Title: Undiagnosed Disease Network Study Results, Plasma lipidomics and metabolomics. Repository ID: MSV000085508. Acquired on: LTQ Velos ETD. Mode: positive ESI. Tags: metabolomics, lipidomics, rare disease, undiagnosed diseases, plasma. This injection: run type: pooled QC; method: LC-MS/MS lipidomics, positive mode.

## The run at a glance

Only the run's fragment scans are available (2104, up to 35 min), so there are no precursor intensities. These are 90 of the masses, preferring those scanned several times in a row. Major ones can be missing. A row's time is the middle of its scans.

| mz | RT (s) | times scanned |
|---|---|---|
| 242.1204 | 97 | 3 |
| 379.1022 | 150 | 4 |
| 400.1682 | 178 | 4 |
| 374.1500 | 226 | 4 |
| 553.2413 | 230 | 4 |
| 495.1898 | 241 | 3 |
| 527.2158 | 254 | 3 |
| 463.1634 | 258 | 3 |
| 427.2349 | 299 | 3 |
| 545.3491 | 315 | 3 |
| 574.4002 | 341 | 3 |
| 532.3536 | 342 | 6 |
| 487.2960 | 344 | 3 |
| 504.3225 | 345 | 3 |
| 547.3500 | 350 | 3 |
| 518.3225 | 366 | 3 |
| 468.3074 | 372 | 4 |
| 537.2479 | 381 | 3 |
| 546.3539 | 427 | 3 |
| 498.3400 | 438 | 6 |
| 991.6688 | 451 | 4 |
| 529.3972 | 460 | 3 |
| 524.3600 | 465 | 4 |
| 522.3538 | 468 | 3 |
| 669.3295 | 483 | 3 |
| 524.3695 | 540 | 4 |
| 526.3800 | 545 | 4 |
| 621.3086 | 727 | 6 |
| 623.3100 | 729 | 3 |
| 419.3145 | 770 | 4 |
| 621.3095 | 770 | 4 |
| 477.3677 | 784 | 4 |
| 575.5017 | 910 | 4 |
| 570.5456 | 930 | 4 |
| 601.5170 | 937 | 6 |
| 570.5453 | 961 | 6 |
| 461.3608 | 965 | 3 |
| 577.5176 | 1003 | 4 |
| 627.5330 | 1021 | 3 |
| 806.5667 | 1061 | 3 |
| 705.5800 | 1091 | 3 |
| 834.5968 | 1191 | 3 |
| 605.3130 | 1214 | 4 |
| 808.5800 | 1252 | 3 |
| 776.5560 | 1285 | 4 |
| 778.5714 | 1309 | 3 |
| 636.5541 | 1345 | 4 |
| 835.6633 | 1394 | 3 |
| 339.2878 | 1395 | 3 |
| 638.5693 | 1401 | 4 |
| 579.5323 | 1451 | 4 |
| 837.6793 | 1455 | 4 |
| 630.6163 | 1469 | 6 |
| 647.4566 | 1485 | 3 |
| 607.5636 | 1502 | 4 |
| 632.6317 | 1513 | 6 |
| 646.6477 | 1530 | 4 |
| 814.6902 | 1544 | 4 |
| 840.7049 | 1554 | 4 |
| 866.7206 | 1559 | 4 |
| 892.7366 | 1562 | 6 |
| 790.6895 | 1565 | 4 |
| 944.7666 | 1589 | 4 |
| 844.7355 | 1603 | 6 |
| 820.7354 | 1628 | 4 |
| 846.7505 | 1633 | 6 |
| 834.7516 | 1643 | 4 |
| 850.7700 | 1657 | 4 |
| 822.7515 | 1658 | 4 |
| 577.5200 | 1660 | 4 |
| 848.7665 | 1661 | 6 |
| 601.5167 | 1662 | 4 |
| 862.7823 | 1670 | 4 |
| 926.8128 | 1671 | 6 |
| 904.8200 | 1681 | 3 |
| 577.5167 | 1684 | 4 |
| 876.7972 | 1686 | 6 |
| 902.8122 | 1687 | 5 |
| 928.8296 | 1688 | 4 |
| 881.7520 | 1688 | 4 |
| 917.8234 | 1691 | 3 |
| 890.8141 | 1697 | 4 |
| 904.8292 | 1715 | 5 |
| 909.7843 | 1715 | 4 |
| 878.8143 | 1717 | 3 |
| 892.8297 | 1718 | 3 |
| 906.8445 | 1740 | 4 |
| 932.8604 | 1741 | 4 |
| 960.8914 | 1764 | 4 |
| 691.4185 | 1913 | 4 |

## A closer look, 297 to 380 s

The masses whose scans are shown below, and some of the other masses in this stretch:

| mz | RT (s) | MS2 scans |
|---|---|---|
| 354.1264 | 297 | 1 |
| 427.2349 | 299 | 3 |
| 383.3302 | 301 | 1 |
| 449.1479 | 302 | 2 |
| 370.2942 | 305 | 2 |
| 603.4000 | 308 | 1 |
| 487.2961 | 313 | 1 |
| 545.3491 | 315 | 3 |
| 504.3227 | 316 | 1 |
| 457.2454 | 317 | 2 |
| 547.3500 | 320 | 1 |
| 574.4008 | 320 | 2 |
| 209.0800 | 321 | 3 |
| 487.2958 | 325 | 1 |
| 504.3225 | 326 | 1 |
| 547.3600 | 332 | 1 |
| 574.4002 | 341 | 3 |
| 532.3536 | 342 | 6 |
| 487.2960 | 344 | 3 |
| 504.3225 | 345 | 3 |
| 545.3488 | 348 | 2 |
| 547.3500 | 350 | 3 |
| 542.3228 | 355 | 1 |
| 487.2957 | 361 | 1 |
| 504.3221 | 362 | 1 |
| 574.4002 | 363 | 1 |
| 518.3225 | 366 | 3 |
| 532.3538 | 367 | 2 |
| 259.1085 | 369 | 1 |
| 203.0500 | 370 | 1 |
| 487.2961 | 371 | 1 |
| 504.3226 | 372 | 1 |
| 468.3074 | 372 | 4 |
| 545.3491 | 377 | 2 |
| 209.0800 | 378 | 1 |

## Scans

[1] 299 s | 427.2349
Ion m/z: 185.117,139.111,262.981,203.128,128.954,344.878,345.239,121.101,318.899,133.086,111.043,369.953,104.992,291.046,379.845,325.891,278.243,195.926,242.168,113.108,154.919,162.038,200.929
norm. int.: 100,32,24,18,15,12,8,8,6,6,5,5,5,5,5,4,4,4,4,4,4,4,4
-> Low-mass fragments fit 139.111 C9H15O+, 133.086 C6H13O3+, 121.101 C9H13+. No formula scored well. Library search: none.

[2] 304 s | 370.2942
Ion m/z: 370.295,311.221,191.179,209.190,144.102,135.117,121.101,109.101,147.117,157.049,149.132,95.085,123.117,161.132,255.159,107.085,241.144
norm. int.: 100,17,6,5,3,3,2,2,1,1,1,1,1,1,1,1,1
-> Composition C21H40NO4+; not identified further. Estimated probability 1.00. Class: Fatty Acyls.
Peak formulas, by exact mass: 95.085: C7H11+; 109.101: C8H13+; 121.101: C9H13+; 123.117: C9H15+; 135.117: C10H15+; 144.102: C7H14NO2+; 147.117: C11H15+; 149.132: C11H17+; 157.049: C7H9O4+; 161.132: C12H17+; 191.179: C14H23+; 209.190: C14H25O+; 311.221: C18H31O4+; 370.295: precursor

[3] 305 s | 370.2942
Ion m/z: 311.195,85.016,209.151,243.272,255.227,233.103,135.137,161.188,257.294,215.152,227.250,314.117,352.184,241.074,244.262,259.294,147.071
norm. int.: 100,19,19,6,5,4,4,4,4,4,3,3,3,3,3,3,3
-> Best ion formula, uncertain: C21H40NO4+. Some main peaks are unassigned, so the spectrum may be mixed.

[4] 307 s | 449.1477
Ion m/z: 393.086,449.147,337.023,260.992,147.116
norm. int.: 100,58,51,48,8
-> Mass differences fit C4H8 to 393.086. Low-mass fragments fit 147.116 C11H15+. Candidate ion formulas, none certain: C19H31O8P2+, score 0.42; C24H27NaO5P+, score 0.12. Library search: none.

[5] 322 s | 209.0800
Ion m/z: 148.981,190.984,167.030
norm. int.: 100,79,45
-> Best ion formula, uncertain: C11H13O4+. This scan alone may not settle the call. Some main peaks are unassigned, so the spectrum may be mixed.

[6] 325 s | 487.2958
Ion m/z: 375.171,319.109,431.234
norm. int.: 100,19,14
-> Tentatively CC(C)(C)c1cc2c(c(C(C)(C)C)c1)OP(=O)(O)Oc1c(cc(C(C)(C)C)cc1C(C)(C)C)C2 (C29H43O4P, [M+H]+). Estimated probability 0.54. Class: Organic phosphoric acids and derivatives.
Peak formulas, by exact mass: 319.109: C17H20O4P+; 375.171: C21H28O4P+; 431.234: C25H36O4P+
Structure candidates for C29H43O4P [M+H]+, most likely first: CC(C)(C)c1cc2c(c(C(C)(C)C)c1)OP(=O)(O)Oc1c(cc(C(C)(C)C)cc1C(C)(C)C)C2 0.54; CC(C)(C)c1ccc2c(C(C)(C)C)c1Cc1c(C(C)(C)C)ccc(c1C(C)(C)C)OP(=O)(O)O2 0.04; COP1(=O)Oc2c(cc(C(C)(C)C)cc2C(C)(C)C)-c2cc(C(C)(C)C)cc(C(C)(C)C)c2O1 0.04; CC(C)(C)c1cc2c(c(C(C)(C)C)c1)Cc1c(cc(C(C)(C)C)cc1C(C)(C)C)OP(=O)(O)O2 0.04; something else 0.34

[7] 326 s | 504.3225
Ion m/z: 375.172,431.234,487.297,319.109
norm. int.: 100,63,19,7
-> Elutes with scan 6, and the two masses fit one molecule, C29H43O4P, as [M+H]+ there and [M+NH4]+ here. The ion is then C29H47NO4P+.
Peak formulas, by exact mass: 319.109: C17H20O4P+; 375.172: C21H28O4P+; 431.234: C25H36O4P+; 487.297: C29H44O4P+
Structure candidates for C29H43O4P [M+NH4]+, most likely first: CC(C)(C)c1cc2c(c(C(C)(C)C)c1)OP(=O)(O)Oc1c(cc(C(C)(C)C)cc1C(C)(C)C)C2 0.47; something else 0.53

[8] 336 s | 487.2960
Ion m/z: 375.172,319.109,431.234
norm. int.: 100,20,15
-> Tentatively CC(C)(C)c1cc2c(c(C(C)(C)C)c1)OP(=O)(O)Oc1c(cc(C(C)(C)C)cc1C(C)(C)C)C2 (C29H43O4P, [M+H]+). Estimated probability 0.54.
Peak formulas, by exact mass: 319.109: C17H20O4P+; 375.172: C21H28O4P+; 431.234: C25H36O4P+
Structure candidates for C29H43O4P [M+H]+, most likely first: CC(C)(C)c1cc2c(c(C(C)(C)C)c1)OP(=O)(O)Oc1c(cc(C(C)(C)C)cc1C(C)(C)C)C2 0.54; CC(C)(C)c1ccc2c(C(C)(C)C)c1Cc1c(C(C)(C)C)ccc(c1C(C)(C)C)OP(=O)(O)O2 0.04; COP1(=O)Oc2c(cc(C(C)(C)C)cc2C(C)(C)C)-c2cc(C(C)(C)C)cc(C(C)(C)C)c2O1 0.04; CC(C)(C)c1cc2c(c(C(C)(C)C)c1)Cc1c(cc(C(C)(C)C)cc1C(C)(C)C)OP(=O)(O)O2 0.04; something else 0.34

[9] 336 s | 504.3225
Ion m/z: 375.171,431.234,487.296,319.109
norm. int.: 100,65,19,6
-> Elutes with scan 8, and the two masses fit one molecule, C29H43O4P, as [M+H]+ there and [M+NH4]+ here. The ion is then C29H47NO4P+.
Peak formulas, by exact mass: 319.109: C17H20O4P+; 375.171: C21H28O4P+; 431.234: C25H36O4P+; 487.296: C29H44O4P+
Structure candidates for C29H43O4P [M+NH4]+, most likely first: CC(C)(C)c1cc2c(c(C(C)(C)C)c1)OP(=O)(O)Oc1c(cc(C(C)(C)C)cc1C(C)(C)C)C2 0.47; something else 0.53

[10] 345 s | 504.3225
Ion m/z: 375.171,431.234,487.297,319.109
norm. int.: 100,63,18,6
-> Comes out with scan 8, and together they fit one molecule, C29H43O4P, as [M+H]+ there and [M+NH4]+ here. So this ion is probably C29H47NO4P+.
Peak formulas, by exact mass: 319.109: C17H20O4P+; 375.171: C21H28O4P+; 431.234: C25H36O4P+; 487.297: C29H44O4P+
Structure candidates for C29H43O4P [M+NH4]+, most likely first: CC(C)(C)c1cc2c(c(C(C)(C)C)c1)OP(=O)(O)Oc1c(cc(C(C)(C)C)cc1C(C)(C)C)C2 0.47; something else 0.53

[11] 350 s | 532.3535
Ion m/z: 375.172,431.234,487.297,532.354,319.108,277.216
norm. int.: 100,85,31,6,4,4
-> Mass differences fit C2H7N to 487.297. Candidate ion formulas, none certain: C31H51NO4P+, score 0.40. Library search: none.

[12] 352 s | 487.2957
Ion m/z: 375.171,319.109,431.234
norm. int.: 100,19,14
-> Tentatively CC(C)(C)c1cc2c(c(C(C)(C)C)c1)OP(=O)(O)Oc1c(cc(C(C)(C)C)cc1C(C)(C)C)C2 (C29H43O4P, [M+H]+). Estimated probability 0.54. Class: Organic phosphoric acids and derivatives.
Peak formulas, by exact mass: 319.109: C17H20O4P+; 375.171: C21H28O4P+; 431.234: C25H36O4P+
Structure candidates for C29H43O4P [M+H]+, most likely first: CC(C)(C)c1cc2c(c(C(C)(C)C)c1)OP(=O)(O)Oc1c(cc(C(C)(C)C)cc1C(C)(C)C)C2 0.54; CC(C)(C)c1ccc2c(C(C)(C)C)c1Cc1c(C(C)(C)C)ccc(c1C(C)(C)C)OP(=O)(O)O2 0.04; COP1(=O)Oc2c(cc(C(C)(C)C)cc2C(C)(C)C)-c2cc(C(C)(C)C)cc(C(C)(C)C)c2O1 0.04; CC(C)(C)c1cc2c(c(C(C)(C)C)c1)Cc1c(cc(C(C)(C)C)cc1C(C)(C)C)OP(=O)(O)O2 0.04; something else 0.34

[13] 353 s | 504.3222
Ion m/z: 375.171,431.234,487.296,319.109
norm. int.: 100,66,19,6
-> This mass peaks at the same time as that of scan 8, and the two masses fit one molecule, C29H43O4P, as [M+H]+ there and [M+NH4]+ here. So this ion is probably C29H47NO4P+.
Peak formulas, by exact mass: 319.109: C17H20O4P+; 375.171: C21H28O4P+; 431.234: C25H36O4P+; 487.296: C29H44O4P+
Structure candidates for C29H43O4P [M+NH4]+, most likely first: CC(C)(C)c1cc2c(c(C(C)(C)C)c1)OP(=O)(O)Oc1c(cc(C(C)(C)C)cc1C(C)(C)C)C2 0.47; something else 0.53

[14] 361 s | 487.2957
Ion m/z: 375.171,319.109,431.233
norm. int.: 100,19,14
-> Tentatively CC(C)(C)c1cc2c(c(C(C)(C)C)c1)OP(=O)(O)Oc1c(cc(C(C)(C)C)cc1C(C)(C)C)C2 (C29H43O4P, [M+H]+). Estimated probability 0.54.
Peak formulas, by exact mass: 319.109: C17H20O4P+; 375.171: C21H28O4P+; 431.233: C25H36O4P+
Structure candidates for C29H43O4P [M+H]+, most likely first: CC(C)(C)c1cc2c(c(C(C)(C)C)c1)OP(=O)(O)Oc1c(cc(C(C)(C)C)cc1C(C)(C)C)C2 0.54; CC(C)(C)c1ccc2c(C(C)(C)C)c1Cc1c(C(C)(C)C)ccc(c1C(C)(C)C)OP(=O)(O)O2 0.04; COP1(=O)Oc2c(cc(C(C)(C)C)cc2C(C)(C)C)-c2cc(C(C)(C)C)cc(C(C)(C)C)c2O1 0.04; CC(C)(C)c1cc2c(c(C(C)(C)C)c1)Cc1c(cc(C(C)(C)C)cc1C(C)(C)C)OP(=O)(O)O2 0.04; something else 0.34

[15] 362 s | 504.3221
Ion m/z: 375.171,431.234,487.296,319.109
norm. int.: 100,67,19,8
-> Elutes with scan 14, and the two masses fit one molecule, C29H43O4P, as [M+H]+ there and [M+NH4]+ here. The ion is then C29H47NO4P+.
Peak formulas, by exact mass: 319.109: C17H20O4P+; 375.171: C21H28O4P+; 431.234: C25H36O4P+; 487.296: C29H44O4P+
Structure candidates for C29H43O4P [M+NH4]+, most likely first: CC(C)(C)c1cc2c(c(C(C)(C)C)c1)OP(=O)(O)Oc1c(cc(C(C)(C)C)cc1C(C)(C)C)C2 0.47; something else 0.53

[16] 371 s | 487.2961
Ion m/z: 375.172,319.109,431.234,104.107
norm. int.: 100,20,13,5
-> Tentatively CC(C)(C)c1cc2c(c(C(C)(C)C)c1)OP(=O)(O)Oc1c(cc(C(C)(C)C)cc1C(C)(C)C)C2 (C29H43O4P, [M+H]+). Estimated probability 0.53.
Peak formulas, by exact mass: 319.109: C17H20O4P+; 375.172: C21H28O4P+; 431.234: C25H36O4P+
Structure candidates for C29H43O4P [M+H]+, most likely first: CC(C)(C)c1cc2c(c(C(C)(C)C)c1)OP(=O)(O)Oc1c(cc(C(C)(C)C)cc1C(C)(C)C)C2 0.53; CC(C)(C)c1ccc2c(C(C)(C)C)c1Cc1c(C(C)(C)C)ccc(c1C(C)(C)C)OP(=O)(O)O2 0.04; COP1(=O)Oc2c(cc(C(C)(C)C)cc2C(C)(C)C)-c2cc(C(C)(C)C)cc(C(C)(C)C)c2O1 0.04; CC(C)(C)c1cc2c(c(C(C)(C)C)c1)Cc1c(cc(C(C)(C)C)cc1C(C)(C)C)OP(=O)(O)O2 0.04; something else 0.35

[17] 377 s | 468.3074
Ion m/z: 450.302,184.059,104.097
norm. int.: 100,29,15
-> Best ion formula, uncertain: C22H47NO7P+.

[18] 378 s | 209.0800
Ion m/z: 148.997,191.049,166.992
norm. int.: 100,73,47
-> Best ion formula, uncertain: C11H13O4+. This scan alone may not settle the call. Some main peaks are unassigned, so the spectrum may be mixed.

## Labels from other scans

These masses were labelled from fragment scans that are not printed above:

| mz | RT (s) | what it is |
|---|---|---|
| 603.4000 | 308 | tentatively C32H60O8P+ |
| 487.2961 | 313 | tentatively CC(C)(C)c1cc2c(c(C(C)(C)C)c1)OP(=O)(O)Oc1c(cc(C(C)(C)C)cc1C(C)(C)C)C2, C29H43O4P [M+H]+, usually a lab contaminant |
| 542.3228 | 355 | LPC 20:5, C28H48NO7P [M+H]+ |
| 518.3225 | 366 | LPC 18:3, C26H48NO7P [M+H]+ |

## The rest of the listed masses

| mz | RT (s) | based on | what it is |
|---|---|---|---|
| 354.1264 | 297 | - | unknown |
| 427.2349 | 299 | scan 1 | unknown |
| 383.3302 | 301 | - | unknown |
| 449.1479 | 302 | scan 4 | unknown |
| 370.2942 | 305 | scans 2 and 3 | C21H40NO4+ |
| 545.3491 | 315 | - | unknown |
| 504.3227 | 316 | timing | probably [M+NH4]+ of the molecule that gives 487.2961 (C29H43O4P), usually a lab contaminant |
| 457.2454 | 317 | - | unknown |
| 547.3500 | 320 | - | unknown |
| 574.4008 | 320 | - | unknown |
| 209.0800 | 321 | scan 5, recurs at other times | tentatively C11H13O4+ (the spectrum may be mixed) (perhaps background, or a peak's tail) |
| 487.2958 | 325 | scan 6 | tentatively CC(C)(C)c1cc2c(c(C(C)(C)C)c1)OP(=O)(O)Oc1c(cc(C(C)(C)C)cc1C(C)(C)C)C2, C29H43O4P [M+H]+, usually a lab contaminant |
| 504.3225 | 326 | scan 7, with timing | probably [M+NH4]+ of the molecule that gives 487.2958 (C29H43O4P), usually a lab contaminant |
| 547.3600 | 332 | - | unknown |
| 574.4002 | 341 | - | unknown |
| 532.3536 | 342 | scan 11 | unknown |
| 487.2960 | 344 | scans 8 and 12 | tentatively CC(C)(C)c1cc2c(c(C(C)(C)C)c1)OP(=O)(O)Oc1c(cc(C(C)(C)C)cc1C(C)(C)C)C2, C29H43O4P [M+H]+, usually a lab contaminant |
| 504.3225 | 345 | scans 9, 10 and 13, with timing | probably [M+NH4]+ of the molecule that gives 487.2960 (C29H43O4P), usually a lab contaminant |
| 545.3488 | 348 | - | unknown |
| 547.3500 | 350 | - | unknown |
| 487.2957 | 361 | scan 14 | tentatively CC(C)(C)c1cc2c(c(C(C)(C)C)c1)OP(=O)(O)Oc1c(cc(C(C)(C)C)cc1C(C)(C)C)C2, C29H43O4P [M+H]+, usually a lab contaminant |
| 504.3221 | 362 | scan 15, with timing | probably [M+NH4]+ of the molecule that gives 487.2957 (C29H43O4P), usually a lab contaminant |
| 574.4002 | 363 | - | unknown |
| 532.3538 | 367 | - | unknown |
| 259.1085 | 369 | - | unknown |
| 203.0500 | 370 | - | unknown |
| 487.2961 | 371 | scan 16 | tentatively CC(C)(C)c1cc2c(c(C(C)(C)C)c1)OP(=O)(O)Oc1c(cc(C(C)(C)C)cc1C(C)(C)C)C2, C29H43O4P [M+H]+, usually a lab contaminant |
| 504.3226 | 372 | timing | probably [M+NH4]+ of the molecule that gives 487.2961 (C29H43O4P), usually a lab contaminant |
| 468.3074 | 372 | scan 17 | tentatively C22H47NO7P+ |
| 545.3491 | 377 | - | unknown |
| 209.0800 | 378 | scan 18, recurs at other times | tentatively C11H13O4+ (the spectrum may be mixed) (perhaps background, or a peak's tail) |

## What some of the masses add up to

- At 313 s, 2 masses probably come from one molecule, tentatively CC(C)(C)c1cc2c(c(C(C)(C)C)c1)OP(=O)(O)Oc1c(cc(C(C)(C)C)cc1C(C)(C)C)C2 (C29H43O4P), usually a lab contaminant: 487.2961 [M+H]+ and 504.3227 [M+NH4]+.
- At 325 s, 2 masses probably come from one molecule, tentatively CC(C)(C)c1cc2c(c(C(C)(C)C)c1)OP(=O)(O)Oc1c(cc(C(C)(C)C)cc1C(C)(C)C)C2 (C29H43O4P), usually a lab contaminant: 487.2958 [M+H]+ and 504.3225 [M+NH4]+.
- At 344 s, 2 masses probably come from one molecule, tentatively CC(C)(C)c1cc2c(c(C(C)(C)C)c1)OP(=O)(O)Oc1c(cc(C(C)(C)C)cc1C(C)(C)C)C2 (C29H43O4P), usually a lab contaminant: 487.2960 [M+H]+ and 504.3225 [M+NH4]+.
- At 361 s, 2 masses probably come from one molecule, tentatively CC(C)(C)c1cc2c(c(C(C)(C)C)c1)OP(=O)(O)Oc1c(cc(C(C)(C)C)cc1C(C)(C)C)C2 (C29H43O4P), usually a lab contaminant: 487.2957 [M+H]+ and 504.3221 [M+NH4]+.
- At 371 s, 2 masses probably come from one molecule, tentatively CC(C)(C)c1cc2c(c(C(C)(C)C)c1)OP(=O)(O)Oc1c(cc(C(C)(C)C)cc1C(C)(C)C)C2 (C29H43O4P), usually a lab contaminant: 487.2961 [M+H]+ and 504.3226 [M+NH4]+.